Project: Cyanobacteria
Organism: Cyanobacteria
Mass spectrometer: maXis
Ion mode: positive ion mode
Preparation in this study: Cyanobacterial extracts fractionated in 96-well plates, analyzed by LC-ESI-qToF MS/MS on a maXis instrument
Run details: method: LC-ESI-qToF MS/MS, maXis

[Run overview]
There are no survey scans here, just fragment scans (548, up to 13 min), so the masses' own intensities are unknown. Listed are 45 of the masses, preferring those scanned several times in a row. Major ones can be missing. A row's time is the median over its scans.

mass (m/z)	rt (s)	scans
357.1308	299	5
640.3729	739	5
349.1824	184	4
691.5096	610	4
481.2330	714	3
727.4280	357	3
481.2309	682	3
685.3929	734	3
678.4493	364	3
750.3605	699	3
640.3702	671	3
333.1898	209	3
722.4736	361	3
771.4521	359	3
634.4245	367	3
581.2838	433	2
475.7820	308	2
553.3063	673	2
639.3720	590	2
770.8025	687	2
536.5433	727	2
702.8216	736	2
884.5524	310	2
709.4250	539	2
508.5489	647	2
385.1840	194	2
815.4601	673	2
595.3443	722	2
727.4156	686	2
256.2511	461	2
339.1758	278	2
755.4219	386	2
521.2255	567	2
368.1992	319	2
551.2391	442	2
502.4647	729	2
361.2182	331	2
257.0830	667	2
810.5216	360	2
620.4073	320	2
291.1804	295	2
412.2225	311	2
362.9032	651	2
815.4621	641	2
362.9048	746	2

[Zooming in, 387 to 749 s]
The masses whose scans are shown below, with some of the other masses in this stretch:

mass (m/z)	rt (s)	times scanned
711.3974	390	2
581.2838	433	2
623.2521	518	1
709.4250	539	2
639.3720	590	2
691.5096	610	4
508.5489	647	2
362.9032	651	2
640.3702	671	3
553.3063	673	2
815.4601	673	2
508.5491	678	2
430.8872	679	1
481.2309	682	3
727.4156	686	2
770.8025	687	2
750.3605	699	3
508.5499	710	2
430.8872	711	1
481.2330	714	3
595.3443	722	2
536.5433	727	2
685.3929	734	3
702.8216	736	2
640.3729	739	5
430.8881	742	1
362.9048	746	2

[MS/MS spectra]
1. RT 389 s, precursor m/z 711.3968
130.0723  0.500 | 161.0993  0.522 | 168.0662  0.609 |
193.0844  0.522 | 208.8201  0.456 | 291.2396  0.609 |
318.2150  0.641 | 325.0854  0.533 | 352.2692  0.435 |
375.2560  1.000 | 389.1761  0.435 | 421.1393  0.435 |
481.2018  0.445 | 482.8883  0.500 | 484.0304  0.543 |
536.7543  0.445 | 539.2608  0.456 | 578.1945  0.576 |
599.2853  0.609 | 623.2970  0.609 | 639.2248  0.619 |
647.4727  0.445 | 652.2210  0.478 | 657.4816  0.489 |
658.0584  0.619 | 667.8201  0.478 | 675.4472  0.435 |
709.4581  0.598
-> Ion formula probably C36H56N4NaO9+. Another ion of the same compound would help confirm this. (p = 0.53).
Annotated peaks: 623.2970 C32H44N2NaO9+ loss of C4H12N2; 481.2018 C23H30N4NaO6+; 168.0662 C8H10NO3+

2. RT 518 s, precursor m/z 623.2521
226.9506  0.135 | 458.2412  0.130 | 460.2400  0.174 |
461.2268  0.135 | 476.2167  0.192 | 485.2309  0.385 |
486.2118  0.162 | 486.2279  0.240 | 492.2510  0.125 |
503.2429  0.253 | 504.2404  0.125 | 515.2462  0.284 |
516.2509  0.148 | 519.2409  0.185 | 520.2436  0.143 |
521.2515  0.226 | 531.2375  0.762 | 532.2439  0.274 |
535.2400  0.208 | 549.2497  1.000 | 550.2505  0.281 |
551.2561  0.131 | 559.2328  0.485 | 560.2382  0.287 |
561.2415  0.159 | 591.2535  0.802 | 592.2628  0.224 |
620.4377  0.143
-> Ion formula probably C35H35N4O7+. The call may need more than this one scan.

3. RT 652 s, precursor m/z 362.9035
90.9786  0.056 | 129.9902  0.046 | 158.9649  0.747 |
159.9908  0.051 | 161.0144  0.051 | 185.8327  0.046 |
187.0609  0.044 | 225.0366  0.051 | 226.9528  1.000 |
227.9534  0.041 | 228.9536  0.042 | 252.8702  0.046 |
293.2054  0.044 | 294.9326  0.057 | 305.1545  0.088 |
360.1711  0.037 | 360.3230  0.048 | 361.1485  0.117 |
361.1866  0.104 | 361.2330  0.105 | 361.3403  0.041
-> Likely inorganic or metal-containing ion. (p = 0.80)

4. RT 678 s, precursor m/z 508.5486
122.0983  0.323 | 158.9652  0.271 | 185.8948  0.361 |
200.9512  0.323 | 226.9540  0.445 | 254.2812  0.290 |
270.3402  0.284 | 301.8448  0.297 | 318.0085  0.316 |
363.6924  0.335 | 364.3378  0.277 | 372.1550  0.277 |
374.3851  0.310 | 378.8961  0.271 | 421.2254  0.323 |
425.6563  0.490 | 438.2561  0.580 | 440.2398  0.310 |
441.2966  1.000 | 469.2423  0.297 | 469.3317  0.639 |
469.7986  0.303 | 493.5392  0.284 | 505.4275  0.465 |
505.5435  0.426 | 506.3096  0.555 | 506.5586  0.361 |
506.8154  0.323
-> Ion formula probably C34H70NO+. A better scan would help confirm this.

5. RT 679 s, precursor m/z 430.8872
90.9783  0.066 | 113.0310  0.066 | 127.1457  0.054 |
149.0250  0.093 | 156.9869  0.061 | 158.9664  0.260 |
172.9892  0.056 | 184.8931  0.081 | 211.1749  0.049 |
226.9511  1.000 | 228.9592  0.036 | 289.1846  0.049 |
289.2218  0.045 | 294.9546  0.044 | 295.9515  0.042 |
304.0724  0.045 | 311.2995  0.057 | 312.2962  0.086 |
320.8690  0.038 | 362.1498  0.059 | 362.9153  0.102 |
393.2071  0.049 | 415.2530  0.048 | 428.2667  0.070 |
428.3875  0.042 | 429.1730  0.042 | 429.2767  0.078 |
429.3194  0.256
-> Likely inorganic or metal-containing ion. A better scan would help confirm this. (p = 0.61)

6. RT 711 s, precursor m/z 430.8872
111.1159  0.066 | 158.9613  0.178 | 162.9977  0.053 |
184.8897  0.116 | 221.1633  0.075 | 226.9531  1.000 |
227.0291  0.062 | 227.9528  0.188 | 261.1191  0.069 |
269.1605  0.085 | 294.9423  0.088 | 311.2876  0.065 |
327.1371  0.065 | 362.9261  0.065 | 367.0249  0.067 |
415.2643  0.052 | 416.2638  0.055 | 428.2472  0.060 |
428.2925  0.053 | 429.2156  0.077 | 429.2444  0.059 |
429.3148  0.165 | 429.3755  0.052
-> Likely inorganic or metal-containing ion. A better scan would help confirm this. (p = 0.58)

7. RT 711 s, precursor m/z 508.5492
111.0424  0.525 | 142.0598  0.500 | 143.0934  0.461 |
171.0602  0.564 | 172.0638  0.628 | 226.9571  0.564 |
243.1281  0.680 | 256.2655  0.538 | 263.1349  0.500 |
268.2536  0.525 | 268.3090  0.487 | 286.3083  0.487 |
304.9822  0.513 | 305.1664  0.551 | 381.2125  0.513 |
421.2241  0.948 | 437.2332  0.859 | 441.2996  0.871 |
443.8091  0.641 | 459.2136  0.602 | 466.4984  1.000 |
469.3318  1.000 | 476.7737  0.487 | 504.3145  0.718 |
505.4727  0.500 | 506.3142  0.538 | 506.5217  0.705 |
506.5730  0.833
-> Ion formula probably C34H70NO+. A better scan would help confirm this.

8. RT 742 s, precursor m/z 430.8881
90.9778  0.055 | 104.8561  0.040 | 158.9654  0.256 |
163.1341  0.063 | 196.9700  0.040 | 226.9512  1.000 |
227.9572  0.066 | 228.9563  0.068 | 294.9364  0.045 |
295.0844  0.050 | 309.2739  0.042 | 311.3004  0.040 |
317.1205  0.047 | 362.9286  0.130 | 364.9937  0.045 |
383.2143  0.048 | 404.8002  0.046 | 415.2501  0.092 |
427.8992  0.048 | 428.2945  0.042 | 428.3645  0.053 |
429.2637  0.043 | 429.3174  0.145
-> Likely inorganic or metal-containing ion. (p = 0.80)

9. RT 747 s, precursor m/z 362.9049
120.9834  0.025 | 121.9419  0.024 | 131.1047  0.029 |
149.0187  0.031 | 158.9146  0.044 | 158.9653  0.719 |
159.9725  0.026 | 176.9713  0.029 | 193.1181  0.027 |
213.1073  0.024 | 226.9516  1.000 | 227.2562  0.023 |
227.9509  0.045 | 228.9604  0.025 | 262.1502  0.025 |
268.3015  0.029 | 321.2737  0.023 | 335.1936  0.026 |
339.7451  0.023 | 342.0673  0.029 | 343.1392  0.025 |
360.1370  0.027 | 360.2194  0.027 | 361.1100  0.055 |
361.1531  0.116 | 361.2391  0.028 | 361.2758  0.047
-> Likely inorganic or metal-containing ion. (p = 0.80)

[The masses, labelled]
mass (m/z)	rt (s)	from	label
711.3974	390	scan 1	tentatively C36H56N4NaO9+
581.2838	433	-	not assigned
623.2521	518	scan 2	tentatively C35H35N4O7+
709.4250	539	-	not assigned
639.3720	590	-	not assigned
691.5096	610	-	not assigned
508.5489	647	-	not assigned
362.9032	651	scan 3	probably an inorganic or metal-containing ion
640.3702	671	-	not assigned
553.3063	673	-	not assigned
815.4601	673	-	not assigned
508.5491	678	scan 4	tentatively C34H70NO+
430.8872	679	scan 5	probably an inorganic or metal-containing ion
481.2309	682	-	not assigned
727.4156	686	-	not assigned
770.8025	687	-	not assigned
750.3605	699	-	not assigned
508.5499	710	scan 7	tentatively C34H70NO+
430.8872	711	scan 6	probably an inorganic or metal-containing ion
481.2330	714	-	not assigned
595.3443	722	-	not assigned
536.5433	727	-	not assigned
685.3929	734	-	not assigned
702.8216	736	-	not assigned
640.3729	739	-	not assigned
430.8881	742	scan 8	probably an inorganic or metal-containing ion
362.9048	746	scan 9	probably an inorganic or metal-containing ion